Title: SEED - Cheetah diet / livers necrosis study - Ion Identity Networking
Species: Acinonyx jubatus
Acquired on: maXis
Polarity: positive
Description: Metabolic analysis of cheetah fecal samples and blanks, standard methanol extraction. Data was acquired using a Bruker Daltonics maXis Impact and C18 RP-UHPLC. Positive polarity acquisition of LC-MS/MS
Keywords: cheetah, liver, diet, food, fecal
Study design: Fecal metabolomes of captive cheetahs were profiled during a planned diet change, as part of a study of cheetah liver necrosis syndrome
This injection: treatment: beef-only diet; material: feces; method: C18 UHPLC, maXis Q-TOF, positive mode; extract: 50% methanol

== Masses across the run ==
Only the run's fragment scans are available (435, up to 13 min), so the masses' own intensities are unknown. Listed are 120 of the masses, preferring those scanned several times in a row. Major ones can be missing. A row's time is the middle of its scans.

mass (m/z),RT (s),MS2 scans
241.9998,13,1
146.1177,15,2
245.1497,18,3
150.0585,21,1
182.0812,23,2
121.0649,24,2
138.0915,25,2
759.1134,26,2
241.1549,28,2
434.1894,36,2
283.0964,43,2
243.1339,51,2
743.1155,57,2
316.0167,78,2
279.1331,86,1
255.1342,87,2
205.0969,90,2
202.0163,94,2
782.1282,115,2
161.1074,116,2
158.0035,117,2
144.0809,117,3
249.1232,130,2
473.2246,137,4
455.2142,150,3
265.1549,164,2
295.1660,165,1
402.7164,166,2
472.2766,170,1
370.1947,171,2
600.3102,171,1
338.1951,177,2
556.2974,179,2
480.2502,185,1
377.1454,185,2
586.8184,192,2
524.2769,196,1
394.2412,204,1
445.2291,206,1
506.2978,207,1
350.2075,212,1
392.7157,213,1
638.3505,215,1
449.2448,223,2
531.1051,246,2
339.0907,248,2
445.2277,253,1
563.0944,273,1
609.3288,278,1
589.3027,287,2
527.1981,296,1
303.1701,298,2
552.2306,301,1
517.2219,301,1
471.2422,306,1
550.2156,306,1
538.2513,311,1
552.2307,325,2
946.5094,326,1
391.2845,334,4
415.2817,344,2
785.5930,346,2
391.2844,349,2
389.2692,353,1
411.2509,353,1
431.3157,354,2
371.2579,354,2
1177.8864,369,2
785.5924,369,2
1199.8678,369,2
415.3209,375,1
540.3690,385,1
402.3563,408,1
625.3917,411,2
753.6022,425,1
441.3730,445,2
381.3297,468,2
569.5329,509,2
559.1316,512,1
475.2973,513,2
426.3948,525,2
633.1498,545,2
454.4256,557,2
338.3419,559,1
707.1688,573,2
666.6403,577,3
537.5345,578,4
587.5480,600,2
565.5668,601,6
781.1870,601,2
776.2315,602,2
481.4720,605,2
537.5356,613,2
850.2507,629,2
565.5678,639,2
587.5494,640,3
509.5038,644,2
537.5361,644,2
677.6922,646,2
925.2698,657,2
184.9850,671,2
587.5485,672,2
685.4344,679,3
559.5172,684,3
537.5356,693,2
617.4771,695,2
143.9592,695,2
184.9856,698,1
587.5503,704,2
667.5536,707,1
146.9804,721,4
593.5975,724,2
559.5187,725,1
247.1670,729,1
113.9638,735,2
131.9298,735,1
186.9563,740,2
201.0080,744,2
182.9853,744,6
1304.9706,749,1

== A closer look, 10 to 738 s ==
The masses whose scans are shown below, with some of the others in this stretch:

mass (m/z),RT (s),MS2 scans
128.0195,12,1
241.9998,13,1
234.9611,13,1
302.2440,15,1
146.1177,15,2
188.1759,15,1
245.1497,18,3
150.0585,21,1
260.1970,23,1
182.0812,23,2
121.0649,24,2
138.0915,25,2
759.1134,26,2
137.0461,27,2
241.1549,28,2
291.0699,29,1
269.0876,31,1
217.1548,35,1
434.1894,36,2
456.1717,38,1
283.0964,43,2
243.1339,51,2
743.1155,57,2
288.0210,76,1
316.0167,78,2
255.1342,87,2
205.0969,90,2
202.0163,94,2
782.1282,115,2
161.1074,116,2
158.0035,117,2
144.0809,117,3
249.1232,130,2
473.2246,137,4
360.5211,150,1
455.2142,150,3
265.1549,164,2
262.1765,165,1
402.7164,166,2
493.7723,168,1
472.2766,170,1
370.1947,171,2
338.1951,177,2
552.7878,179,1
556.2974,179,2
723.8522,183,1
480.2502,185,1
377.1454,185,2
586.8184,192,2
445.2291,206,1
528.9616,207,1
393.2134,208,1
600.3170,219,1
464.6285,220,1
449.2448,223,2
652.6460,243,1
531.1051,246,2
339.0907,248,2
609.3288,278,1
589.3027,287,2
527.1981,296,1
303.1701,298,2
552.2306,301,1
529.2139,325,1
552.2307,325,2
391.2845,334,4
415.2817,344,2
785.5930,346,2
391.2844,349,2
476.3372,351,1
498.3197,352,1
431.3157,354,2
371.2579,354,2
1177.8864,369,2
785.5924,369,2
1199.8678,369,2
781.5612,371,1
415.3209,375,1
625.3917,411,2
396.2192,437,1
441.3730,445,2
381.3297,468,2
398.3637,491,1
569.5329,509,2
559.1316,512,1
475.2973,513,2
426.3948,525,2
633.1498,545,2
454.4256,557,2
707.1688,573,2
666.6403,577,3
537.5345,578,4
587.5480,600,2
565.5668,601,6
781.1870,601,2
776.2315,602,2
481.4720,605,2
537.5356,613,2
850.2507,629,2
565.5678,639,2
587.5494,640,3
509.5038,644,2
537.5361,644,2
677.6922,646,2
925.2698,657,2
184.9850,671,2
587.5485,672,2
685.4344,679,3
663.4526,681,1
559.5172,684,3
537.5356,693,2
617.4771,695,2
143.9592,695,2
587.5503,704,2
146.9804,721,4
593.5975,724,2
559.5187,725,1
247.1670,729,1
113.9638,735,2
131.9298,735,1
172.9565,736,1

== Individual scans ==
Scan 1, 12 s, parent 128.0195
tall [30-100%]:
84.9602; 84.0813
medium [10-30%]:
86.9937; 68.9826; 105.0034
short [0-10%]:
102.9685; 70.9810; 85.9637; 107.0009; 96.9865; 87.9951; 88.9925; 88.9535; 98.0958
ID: Likely inorganic or metal-containing ion.

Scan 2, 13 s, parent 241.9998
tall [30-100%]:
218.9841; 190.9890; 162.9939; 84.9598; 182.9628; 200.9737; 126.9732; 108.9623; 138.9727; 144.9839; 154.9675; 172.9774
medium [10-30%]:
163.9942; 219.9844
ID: Likely inorganic or metal-containing ion.

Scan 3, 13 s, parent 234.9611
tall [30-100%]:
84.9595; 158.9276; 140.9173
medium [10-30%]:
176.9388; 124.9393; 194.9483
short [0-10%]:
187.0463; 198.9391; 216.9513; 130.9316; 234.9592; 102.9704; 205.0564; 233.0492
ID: Likely inorganic or metal-containing ion.

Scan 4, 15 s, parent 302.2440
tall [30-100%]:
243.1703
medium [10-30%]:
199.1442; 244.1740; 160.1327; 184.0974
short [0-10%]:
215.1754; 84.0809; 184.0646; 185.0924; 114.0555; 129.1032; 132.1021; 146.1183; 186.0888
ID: Tentative composition C15H32N3O3+.
Peak assignments:
m/z 84.0809 C5H10N+
m/z 114.0555 C5H8NO2+
m/z 129.1032 C6H13N2O+
m/z 132.1021 C6H14NO2+
m/z 146.1183 C7H16NO2+
m/z 160.1327 C8H18NO2+
m/z 199.1442 C10H19N2O2+
m/z 215.1754 C11H23N2O2+ loss of C4H9NO
m/z 243.1703 C12H23N2O3+ loss of C3H9N

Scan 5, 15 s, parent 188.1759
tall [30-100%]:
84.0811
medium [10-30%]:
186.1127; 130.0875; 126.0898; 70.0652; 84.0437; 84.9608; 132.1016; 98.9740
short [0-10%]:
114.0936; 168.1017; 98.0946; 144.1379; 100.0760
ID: [M+H]+ of C9H21N3O; a weak lead is N1-Acetylspermidine, CC(=O)NCCCNCCCCN or something close to it. A better scan would help confirm this.
Peak assignments:
m/z 70.0652 C4H8N+
m/z 84.0437 C4H6NO+
m/z 84.0811 C5H10N+
m/z 100.0760 C5H10NO+ loss of C4H12N2
m/z 144.1379 C8H18NO+ loss of CH4N2
Structure candidates for C9H21N3O [M+H]+, most likely first:
N1-Acetylspermidine, CC(=O)NCCCNCCCCN (0.21)
N8-Acetylspermidine, CC(=O)NCCCCNCCCN (0.03)
other (0.76)

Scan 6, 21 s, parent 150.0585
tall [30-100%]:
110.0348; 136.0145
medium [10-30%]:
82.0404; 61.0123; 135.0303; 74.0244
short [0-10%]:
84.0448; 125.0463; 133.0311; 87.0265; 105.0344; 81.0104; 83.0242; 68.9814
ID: Tentative composition C5H12NO2S+. Much of the strong signal is not assigned to this ion.

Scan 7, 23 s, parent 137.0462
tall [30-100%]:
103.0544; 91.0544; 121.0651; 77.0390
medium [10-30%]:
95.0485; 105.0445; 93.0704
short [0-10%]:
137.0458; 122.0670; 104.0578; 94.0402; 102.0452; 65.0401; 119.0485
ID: The ion is C5H5N4O+. Much of the strong signal is not assigned to this ion.

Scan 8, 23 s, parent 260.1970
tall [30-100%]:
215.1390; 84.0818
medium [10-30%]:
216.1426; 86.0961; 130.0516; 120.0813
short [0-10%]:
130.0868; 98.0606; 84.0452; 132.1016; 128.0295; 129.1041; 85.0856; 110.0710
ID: Ion C12H26N3O3+, likely [M+H]+ of C12H25N3O3; structure open.
Peak assignments:
m/z 84.0452 C4H6NO+
m/z 84.0818 C5H10N+
m/z 86.0961 C5H12N+
m/z 98.0606 C5H8NO+
m/z 110.0710 C5H8N3+
m/z 120.0813 C8H10N+
m/z 130.0868 C6H12NO2+
m/z 132.1016 C6H14NO2+
m/z 215.1390 C10H19N2O3+ loss of C2H7N

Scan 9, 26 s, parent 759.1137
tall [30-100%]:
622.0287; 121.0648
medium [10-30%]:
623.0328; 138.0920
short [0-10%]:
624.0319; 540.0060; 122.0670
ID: Small ions: 138.0920 C8H12NO+, 121.0648 C8H9O+.

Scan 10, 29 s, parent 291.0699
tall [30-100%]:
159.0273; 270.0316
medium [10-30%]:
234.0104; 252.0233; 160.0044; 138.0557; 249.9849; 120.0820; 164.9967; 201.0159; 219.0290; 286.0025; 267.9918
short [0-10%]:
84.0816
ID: Tentative composition C10H12N4NaO5+. A better scan would help confirm this.

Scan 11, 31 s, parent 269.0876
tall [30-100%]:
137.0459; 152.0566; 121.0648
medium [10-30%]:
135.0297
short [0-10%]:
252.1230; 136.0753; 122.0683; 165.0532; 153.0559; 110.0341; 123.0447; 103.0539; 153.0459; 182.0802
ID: Likely Inosine, O=c1nc[nH]c2c1ncn2C1OC(CO)C(O)C1O (C10H12N4O5, [M+H]+). Likely class: Purine nucleosides.
Peak assignments:
m/z 103.0539 C8H7+
m/z 110.0341 C4H4N3O+
m/z 121.0648 C8H9O+
m/z 123.0447 C7H7O2+
m/z 136.0753 C8H10NO+
m/z 137.0459 C5H5N4O+ from *n1cnc2c(=O)nc[nH]c21
Structure candidates for C10H12N4O5 [M+H]+, most likely first:
Inosine, O=c1nc[nH]c2c1ncn2C1OC(CO)C(O)C1O (0.73)
Allopurinol riboside, OCC1OC(n2ncc3c(O)ncnc32)C(O)C1O (0.13)
other (0.14)

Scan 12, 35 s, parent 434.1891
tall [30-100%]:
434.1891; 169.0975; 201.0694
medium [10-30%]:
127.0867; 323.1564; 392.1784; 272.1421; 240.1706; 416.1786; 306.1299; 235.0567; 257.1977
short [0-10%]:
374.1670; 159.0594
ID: Ion C17H32N5O4S2+, likely [M+H]+ of C17H31N5O4S2; structure open. Likely class: Carboxylic acids and derivatives.
Peak assignments:
m/z 127.0867 C6H11N2O+
m/z 159.0594 C6H11N2OS+
m/z 169.0975 C8H13N2O2+
m/z 235.0567 C8H15N2O2S2+
m/z 240.1706 C12H22N3O2+
m/z 257.1977 C12H25N4O2+
m/z 272.1421 C12H22N3O2S+
m/z 306.1299 C12H24N3O2S2+
m/z 323.1564 C12H27N4O2S2+
m/z 374.1670 C15H28N5O2S2+ loss of C2H4O2
m/z 392.1784 C15H30N5O3S2+ loss of C2H2O
m/z 416.1786 C17H30N5O3S2+ loss of H2O
m/z 434.1891 C17H32N5O4S2+ precursor

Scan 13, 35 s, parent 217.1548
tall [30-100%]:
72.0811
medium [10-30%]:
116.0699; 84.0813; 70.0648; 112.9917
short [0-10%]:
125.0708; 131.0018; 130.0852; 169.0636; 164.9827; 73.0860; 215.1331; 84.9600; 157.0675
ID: Tentative composition C10H21N2O3+. This spectrum alone may not be enough to confirm it.
Peak assignments:
m/z 70.0648 C4H8N+
m/z 72.0811 C4H10N+
m/z 84.0813 C5H10N+
m/z 116.0699 C5H10NO2+
Structure candidates for C10H20N2O3 [M+H]+, most likely first:
Valylvaline, CC(C)C(N)C(=O)NC(C(=O)O)C(C)C (0.11)
other (0.89)

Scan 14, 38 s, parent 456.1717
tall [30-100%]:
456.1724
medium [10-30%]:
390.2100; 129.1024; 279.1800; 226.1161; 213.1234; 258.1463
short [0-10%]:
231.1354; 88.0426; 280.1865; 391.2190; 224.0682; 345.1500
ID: Comes out with scan 12, and the two masses fit one molecule, C17H31N5O4S2, as [M+H]+ there and [M+Na]+ here. The ion is then C17H31N5NaO4S2+.
Peak assignments:
m/z 129.1024 C6H13N2O+
m/z 213.1234 C10H17N2O3+
m/z 231.1354 C13H20NaO2+
m/z 258.1463 C14H21NNaO2+
m/z 279.1800 C12H24N4NaO2+
m/z 391.2190 C17H30N5NaO4+•
m/z 456.1724 C17H31N5NaO4S2+ precursor

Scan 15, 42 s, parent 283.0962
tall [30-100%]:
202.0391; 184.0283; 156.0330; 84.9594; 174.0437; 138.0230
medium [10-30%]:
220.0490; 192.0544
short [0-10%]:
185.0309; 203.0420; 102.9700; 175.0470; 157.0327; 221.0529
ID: Likely calcium adduct ion: CaC11H19N2O4+.

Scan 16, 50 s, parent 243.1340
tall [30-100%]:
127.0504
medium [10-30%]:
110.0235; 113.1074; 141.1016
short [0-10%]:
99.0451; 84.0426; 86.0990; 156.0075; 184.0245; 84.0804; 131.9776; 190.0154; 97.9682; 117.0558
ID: The ion is C11H19N2O4+. Likely class: Carboxylic acids and derivatives. A better scan would help confirm this.
Peak assignments:
m/z 84.0804 C5H10N+
m/z 99.0451 C5H7O2+
m/z 110.0235 C5H4NO2+
m/z 113.1074 C6H13N2+
m/z 127.0504 C5H7N2O2+
m/z 141.1016 C7H13N2O+

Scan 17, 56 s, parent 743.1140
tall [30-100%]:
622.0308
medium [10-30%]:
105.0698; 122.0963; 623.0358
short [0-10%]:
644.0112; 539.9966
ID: Small ions: 122.0963 C8H12N+, 105.0698 C8H9+.

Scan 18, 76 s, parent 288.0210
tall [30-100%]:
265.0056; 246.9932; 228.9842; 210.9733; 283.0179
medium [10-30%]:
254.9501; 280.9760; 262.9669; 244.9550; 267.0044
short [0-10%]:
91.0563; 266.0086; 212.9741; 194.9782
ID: Likely metal adduct ion.

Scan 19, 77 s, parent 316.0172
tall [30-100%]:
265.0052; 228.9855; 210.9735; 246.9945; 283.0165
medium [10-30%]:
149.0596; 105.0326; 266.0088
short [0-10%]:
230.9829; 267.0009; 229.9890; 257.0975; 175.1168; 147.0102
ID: No confident match or formula.

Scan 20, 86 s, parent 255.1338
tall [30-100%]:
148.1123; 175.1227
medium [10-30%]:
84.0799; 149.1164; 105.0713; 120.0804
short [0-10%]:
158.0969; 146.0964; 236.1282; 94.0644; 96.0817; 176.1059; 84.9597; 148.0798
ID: Tentative composition C12H19N2O4+. This ion alone may not settle the call.
Peak assignments:
m/z 84.0799 C5H10N+
m/z 94.0644 C6H8N+
m/z 96.0817 C6H10N+
m/z 120.0804 C8H10N+
m/z 146.0964 C10H12N+
m/z 148.1123 C10H14N+
m/z 158.0969 C11H12N+
m/z 175.1227 C11H15N2+ loss of CH4O4

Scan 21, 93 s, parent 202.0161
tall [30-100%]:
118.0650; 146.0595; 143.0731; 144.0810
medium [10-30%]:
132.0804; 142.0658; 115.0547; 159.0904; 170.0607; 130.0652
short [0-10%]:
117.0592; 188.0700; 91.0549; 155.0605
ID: Unknown.

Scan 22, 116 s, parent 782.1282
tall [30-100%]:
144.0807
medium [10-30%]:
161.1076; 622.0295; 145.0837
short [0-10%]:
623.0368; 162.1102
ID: Small ions: 161.1076 C10H13N2+, 144.0807 C10H10N+.

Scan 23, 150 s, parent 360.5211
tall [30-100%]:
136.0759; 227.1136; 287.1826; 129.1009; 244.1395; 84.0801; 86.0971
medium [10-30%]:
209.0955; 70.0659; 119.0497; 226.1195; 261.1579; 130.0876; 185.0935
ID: Small ions: 136.0759 C8H10NO+, 86.0971 C5H12N+. Commonly read as 136.0759 (tyrosine immonium), 86.0971 (leucine or isoleucine immonium), though other structures fit.

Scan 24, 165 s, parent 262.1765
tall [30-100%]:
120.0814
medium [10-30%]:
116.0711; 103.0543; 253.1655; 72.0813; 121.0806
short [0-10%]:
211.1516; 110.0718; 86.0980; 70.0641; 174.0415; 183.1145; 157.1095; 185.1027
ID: Formula candidates: C11H24N3O4+ 0.28. Small ions: 116.0711 C5H10NO2+, 72.0813 C4H10N+.

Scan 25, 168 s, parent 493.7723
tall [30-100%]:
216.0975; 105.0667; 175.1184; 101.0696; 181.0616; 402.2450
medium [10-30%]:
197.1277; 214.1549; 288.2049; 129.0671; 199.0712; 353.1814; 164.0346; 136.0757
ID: Small ions: 136.0757 C8H10NO+. Commonly read as 136.0757 (tyrosine immonium), though other structures fit.

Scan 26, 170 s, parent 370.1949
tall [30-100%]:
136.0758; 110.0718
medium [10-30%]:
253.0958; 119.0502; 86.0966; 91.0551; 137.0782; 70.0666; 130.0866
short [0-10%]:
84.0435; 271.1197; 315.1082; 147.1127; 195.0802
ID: Small ions: 147.1127 C6H15N2O2+, 136.0758 C8H10NO+, 130.0866 C6H12NO2+, 110.0718 C5H8N3+, 86.0966 C5H12N+. Commonly read as 136.0758 (tyrosine immonium), 110.0718 (histidine immonium), 86.0966 (leucine or isoleucine immonium), though other structures fit.

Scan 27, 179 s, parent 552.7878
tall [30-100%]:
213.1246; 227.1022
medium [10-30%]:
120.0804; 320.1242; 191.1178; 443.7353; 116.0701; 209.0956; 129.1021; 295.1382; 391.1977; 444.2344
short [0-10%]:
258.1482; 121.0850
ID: Small ions: 129.1021 C6H13N2O+, 120.0804 C8H10N+. Commonly read as 120.0804 (phenylalanine immonium), though other structures fit.

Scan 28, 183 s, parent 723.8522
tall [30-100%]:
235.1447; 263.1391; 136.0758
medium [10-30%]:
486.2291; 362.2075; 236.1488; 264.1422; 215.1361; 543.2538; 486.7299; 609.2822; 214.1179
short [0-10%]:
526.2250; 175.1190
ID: Small ions: 136.0758 C8H10NO+. Commonly read as 136.0758 (tyrosine immonium), though other structures fit.

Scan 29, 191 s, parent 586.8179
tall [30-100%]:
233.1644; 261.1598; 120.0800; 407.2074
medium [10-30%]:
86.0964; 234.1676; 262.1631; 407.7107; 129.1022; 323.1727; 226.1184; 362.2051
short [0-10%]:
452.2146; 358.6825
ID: Small ions: 129.1022 C6H13N2O+, 86.0964 C5H12N+. Commonly read as 86.0964 (leucine or isoleucine immonium), though other structures fit.

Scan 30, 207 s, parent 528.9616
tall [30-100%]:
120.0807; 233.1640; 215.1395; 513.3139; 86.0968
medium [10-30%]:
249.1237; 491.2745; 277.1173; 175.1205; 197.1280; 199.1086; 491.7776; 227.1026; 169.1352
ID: Small ions: 120.0807 C8H10N+, 86.0968 C5H12N+. Commonly read as 120.0807 (phenylalanine immonium), 86.0968 (leucine or isoleucine immonium), though other structures fit.

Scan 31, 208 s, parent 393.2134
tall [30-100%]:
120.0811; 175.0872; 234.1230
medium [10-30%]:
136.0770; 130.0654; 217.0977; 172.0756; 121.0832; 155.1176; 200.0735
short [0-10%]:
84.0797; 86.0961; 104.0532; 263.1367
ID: Ion C19H29N4O5+, likely [M+H]+ of C19H28N4O5; structure open. Likely class: Polypeptides.
Peak assignments:
m/z 86.0961 C5H12N+
m/z 120.0811 C8H10N+
m/z 130.0654 C9H8N+
m/z 155.1176 C8H15N2O+
m/z 172.0756 C11H10NO+
m/z 175.0872 C10H11N2O+
m/z 217.0977 C12H13N2O2+
m/z 234.1230 C12H16N3O2+

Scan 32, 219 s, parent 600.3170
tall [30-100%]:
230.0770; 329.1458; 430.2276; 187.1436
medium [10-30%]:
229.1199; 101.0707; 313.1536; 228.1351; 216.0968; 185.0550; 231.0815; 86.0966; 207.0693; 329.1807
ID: Small ions: 101.0707 C4H9N2O+, 86.0966 C5H12N+. Commonly read as 86.0966 (leucine or isoleucine immonium), though other structures fit.

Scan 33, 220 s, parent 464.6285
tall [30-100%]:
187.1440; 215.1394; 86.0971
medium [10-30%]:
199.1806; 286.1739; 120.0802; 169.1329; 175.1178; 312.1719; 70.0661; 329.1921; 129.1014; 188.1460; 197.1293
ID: Small ions: 86.0971 C5H12N+. Commonly read as 86.0971 (leucine or isoleucine immonium), though other structures fit.

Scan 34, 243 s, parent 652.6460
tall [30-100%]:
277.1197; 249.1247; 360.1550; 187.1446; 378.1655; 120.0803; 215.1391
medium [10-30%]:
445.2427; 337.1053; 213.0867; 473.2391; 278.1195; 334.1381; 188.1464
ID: Small ions: 120.0803 C8H10N+. Commonly read as 120.0803 (phenylalanine immonium), though other structures fit.

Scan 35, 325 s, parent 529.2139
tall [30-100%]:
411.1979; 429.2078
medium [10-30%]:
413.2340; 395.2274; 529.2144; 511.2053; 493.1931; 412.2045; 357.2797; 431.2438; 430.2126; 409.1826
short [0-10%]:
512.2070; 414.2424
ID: Formula candidates: C25H38ClN2O6S+ 0.11. Mass differences fit 2 H2O to 493.1931.

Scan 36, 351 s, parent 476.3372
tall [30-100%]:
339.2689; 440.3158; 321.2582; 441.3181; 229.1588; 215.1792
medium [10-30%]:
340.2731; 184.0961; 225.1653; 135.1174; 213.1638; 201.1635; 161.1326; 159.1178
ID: The ion is C28H46NO5+. Likely class: Steroids and steroid derivatives.
Peak assignments:
m/z 135.1174 C10H15+
m/z 159.1178 C12H15+
m/z 161.1326 C12H17+
m/z 184.0961 C9H14NO3+
m/z 201.1635 C15H21+
m/z 213.1638 C16H21+
m/z 215.1792 C16H23+
m/z 229.1588 C16H21O+
m/z 339.2689 C24H35O+
m/z 440.3158 C28H42NO3+ loss of 2 H2O

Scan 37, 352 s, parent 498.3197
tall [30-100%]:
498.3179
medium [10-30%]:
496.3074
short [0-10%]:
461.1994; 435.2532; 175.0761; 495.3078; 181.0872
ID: The ion is C28H45NNaO5+. This ion alone may not settle the call.

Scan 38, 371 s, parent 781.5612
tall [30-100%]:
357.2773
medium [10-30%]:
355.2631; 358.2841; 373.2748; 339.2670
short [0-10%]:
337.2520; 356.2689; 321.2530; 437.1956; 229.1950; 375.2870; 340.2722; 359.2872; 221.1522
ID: Tentative composition C48H77O8+. This ion alone may not settle the call.

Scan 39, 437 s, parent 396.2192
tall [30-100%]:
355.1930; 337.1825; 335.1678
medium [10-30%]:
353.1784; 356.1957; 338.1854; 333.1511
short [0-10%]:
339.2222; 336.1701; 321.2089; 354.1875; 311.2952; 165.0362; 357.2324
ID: Formula candidates: C21H34NO4S+ 0.27.

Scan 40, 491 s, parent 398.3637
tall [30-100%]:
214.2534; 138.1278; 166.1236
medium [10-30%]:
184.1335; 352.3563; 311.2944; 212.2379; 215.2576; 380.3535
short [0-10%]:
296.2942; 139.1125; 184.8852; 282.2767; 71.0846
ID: Ion C24H48NO3+, likely [M+H]+ of C24H47NO3; structure open. Likely class: Fatty Acyls.
Peak assignments:
m/z 71.0846 C5H11+
m/z 138.1278 C9H16N+
m/z 139.1125 C9H15O+
m/z 166.1236 C10H16NO+
m/z 184.1335 C10H18NO2+
m/z 212.2379 C14H30N+
m/z 214.2534 C14H32N+
m/z 296.2942 C19H38NO+
m/z 311.2944 C20H39O2+ loss of C4H9NO
m/z 380.3535 C24H46NO2+ loss of H2O
Structure candidates for C24H47NO3 [M+H]+, most likely first:
CCCCCCCCCCCCCCNC(=O)CCCCCCCCC(=O)O (in silico) (0.20)
other (0.80)

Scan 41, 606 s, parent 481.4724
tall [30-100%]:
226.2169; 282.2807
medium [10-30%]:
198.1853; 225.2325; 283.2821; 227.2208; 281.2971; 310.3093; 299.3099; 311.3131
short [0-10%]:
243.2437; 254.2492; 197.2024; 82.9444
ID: Ion C30H61N2O2+, likely [M+H]+ of C30H60N2O2; structure open.

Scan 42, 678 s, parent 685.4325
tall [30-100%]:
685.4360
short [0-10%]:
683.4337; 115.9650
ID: Tentative composition C42H63NaO4P+. This ion alone may not settle the call.

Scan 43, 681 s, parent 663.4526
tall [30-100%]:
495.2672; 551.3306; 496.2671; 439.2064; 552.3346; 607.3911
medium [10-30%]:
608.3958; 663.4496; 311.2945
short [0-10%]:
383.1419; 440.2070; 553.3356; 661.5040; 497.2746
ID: Neutral formula C42H63O4P ([M+H]+); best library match Tris(2,4-di-tert-butylphenyl)phosphate, SMILES CC(C)(C)c1ccc(OP(=O)(Oc2ccc(C(C)(C)C)cc2C(C)(C)C)Oc2ccc(C(C)(C)C)cc2C(C)(C)C)c(C(C)(C)C)c1. Regioisomers cannot be ruled out by MS2. Belongs to Organic phosphoric acids and derivatives.
Peak assignments:
m/z 383.1419 C22H24O4P+
m/z 495.2672 C30H40O4P+
m/z 551.3306 C34H48O4P+
m/z 607.3911 C38H56O4P+ loss of C4H8
m/z 663.4496 C42H64O4P+ precursor

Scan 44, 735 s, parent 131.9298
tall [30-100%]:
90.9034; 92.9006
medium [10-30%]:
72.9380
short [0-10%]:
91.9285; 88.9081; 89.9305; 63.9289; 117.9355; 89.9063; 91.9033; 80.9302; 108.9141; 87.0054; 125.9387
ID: Likely inorganic or metal-containing ion.

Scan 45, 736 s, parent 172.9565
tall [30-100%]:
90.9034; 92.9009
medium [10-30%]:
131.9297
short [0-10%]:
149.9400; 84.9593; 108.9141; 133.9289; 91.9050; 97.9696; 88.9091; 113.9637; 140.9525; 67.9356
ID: Likely inorganic or metal-containing ion.

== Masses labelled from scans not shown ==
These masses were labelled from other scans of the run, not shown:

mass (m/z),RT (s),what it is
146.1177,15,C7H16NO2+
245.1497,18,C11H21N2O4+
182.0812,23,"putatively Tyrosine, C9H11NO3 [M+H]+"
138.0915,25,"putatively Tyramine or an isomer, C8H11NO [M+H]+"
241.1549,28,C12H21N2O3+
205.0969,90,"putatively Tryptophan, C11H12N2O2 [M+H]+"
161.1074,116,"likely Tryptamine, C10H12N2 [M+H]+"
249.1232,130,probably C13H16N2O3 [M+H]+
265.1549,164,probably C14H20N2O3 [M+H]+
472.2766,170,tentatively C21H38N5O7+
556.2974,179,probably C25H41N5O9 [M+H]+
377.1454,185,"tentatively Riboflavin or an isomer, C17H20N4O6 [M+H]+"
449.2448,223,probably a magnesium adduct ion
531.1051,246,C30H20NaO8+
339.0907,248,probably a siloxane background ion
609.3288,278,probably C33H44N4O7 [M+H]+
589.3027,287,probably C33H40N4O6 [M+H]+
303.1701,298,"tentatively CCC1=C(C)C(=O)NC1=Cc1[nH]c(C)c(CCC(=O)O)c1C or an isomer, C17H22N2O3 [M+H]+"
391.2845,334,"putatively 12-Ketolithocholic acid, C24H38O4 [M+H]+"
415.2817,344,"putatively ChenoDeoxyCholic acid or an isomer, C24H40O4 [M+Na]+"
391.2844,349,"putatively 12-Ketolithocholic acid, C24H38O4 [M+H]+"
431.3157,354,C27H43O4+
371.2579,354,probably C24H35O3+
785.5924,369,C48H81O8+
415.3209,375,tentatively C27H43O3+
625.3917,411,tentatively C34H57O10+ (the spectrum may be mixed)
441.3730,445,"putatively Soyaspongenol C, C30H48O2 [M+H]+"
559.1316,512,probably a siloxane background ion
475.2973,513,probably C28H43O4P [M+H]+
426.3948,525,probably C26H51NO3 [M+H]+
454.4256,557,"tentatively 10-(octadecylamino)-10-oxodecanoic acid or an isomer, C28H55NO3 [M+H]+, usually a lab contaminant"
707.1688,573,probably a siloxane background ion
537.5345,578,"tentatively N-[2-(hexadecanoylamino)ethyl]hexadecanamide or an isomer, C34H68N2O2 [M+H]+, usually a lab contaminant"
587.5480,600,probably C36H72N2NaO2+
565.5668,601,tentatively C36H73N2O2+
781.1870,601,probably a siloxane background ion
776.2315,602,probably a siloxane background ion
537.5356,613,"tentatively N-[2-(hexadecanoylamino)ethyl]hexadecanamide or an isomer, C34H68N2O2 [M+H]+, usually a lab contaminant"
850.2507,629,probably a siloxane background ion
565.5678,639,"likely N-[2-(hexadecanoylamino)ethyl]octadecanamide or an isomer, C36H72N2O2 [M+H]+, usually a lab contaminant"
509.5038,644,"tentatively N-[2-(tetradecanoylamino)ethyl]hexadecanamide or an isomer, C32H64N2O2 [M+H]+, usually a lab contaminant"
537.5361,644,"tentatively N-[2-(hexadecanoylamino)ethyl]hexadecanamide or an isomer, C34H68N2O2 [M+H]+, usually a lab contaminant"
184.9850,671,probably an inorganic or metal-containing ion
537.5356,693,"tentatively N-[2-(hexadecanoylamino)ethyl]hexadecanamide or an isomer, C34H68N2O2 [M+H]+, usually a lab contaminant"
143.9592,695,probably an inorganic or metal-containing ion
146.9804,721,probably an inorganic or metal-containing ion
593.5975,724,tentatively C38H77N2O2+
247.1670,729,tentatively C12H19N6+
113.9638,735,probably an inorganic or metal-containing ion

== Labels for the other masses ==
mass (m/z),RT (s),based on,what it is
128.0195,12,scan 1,probably an inorganic or metal-containing ion
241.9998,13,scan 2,probably an inorganic or metal-containing ion
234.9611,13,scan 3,probably an inorganic or metal-containing ion
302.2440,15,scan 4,tentatively C15H32N3O3+
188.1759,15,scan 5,"tentatively N1-Acetylspermidine or an isomer, C9H21N3O [M+H]+"
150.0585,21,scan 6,tentatively C5H12NO2S+ (the spectrum may be mixed)
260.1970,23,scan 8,probably C12H25N3O3 [M+H]+
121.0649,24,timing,probably [M+H-NH3]+ of the molecule that gives 138.0915 (putatively Tyramine or an isomer)
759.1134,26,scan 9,unlabelled
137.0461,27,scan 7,probably C5H5N4O+ (the spectrum may be mixed)
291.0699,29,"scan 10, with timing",probably [M+Na]+ of the molecule that gives 269.0876 (likely Inosine)
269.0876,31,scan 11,"likely Inosine, C10H12N4O5 [M+H]+"
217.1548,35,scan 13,tentatively C10H21N2O3+
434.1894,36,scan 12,probably C17H31N5O4S2 [M+H]+
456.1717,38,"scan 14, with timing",probably [M+Na]+ of the molecule that gives 434.1894 (C17H31N5O4S2)
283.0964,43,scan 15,probably a calcium adduct ion
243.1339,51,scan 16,probably C11H19N2O4+
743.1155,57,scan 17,unlabelled
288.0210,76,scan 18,probably a metal adduct ion
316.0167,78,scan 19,unlabelled
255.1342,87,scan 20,tentatively C12H19N2O4+
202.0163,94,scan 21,unlabelled
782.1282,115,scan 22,unlabelled
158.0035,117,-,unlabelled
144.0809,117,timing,probably [M+H-NH3]+ of the molecule that gives 161.1074 (likely Tryptamine)
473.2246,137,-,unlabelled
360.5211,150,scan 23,unlabelled
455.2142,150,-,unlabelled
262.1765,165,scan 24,unlabelled
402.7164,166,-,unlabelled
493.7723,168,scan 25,unlabelled
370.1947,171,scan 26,unlabelled
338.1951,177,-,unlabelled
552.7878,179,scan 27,unlabelled
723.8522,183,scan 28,unlabelled
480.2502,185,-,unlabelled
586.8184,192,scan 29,unlabelled
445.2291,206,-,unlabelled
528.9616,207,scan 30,unlabelled
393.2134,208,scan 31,probably C19H28N4O5 [M+H]+
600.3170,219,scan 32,unlabelled
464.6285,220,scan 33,unlabelled
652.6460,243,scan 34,unlabelled
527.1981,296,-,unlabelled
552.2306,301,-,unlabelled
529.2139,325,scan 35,unlabelled
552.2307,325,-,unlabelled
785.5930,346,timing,probably [2M+H]+ of the molecule that gives 415.2817 (putatively ChenoDeoxyCholic acid or an isomer)
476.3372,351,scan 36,C28H46NO5+
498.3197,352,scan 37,probably C28H45NNaO5+
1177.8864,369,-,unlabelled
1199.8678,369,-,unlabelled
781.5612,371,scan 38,tentatively C48H77O8+
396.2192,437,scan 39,unlabelled
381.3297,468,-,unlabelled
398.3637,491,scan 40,probably C24H47NO3 [M+H]+
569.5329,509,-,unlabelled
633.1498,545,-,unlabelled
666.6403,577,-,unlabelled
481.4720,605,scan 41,probably C30H60N2O2 [M+H]+
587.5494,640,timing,"probably [M+Na]+ of the molecule that gives 565.5678 (likely N-[2-(hexadecanoylamino)ethyl]octadecanamide or an isomer), usually a lab contaminant"
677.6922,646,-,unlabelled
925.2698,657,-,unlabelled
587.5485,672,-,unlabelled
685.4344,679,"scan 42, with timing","probably [M+Na]+ of the molecule that gives 663.4526 (putatively Tris(2,4-di-tert-butylphenyl)phosphate), usually a lab contaminant"
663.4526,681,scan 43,"putatively Tris(2,4-di-tert-butylphenyl)phosphate, C42H63O4P [M+H]+, usually a lab contaminant"
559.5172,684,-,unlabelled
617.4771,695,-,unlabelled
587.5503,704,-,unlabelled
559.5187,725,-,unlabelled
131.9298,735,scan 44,probably an inorganic or metal-containing ion
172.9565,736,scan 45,probably an inorganic or metal-containing ion

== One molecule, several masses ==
- At 25 s, 2 masses probably come from one molecule, putatively Tyramine or an isomer (C8H11NO): 138.0915 [M+H]+ and 121.0649 [M+H-NH3]+.
- At 31 s, 2 masses probably come from one molecule, likely Inosine (C10H12N4O5): 269.0876 [M+H]+ and 291.0699 [M+Na]+.
- At 36 s, 2 masses probably come from one molecule, C17H31N5O4S2: 434.1894 [M+H]+ and 456.1717 [M+Na]+.
- At 116 s, 2 masses probably come from one molecule, likely Tryptamine (C10H12N2): 161.1074 [M+H]+ and 144.0809 [M+H-NH3]+.
- At 344 s, 2 masses probably come from one molecule, putatively ChenoDeoxyCholic acid or an isomer (C24H40O4): 415.2817 [M+Na]+ and 785.5930 [2M+H]+.
- At 639 s, 2 masses probably come from one molecule, likely N-[2-(hexadecanoylamino)ethyl]octadecanamide or an isomer (C36H72N2O2), usually a lab contaminant: 565.5678 [M+H]+ and 587.5494 [M+Na]+.
- At 681 s, 2 masses probably come from one molecule, putatively Tris(2,4-di-tert-butylphenyl)phosphate (C42H63O4P), usually a lab contaminant: 663.4526 [M+H]+ and 685.4344 [M+Na]+.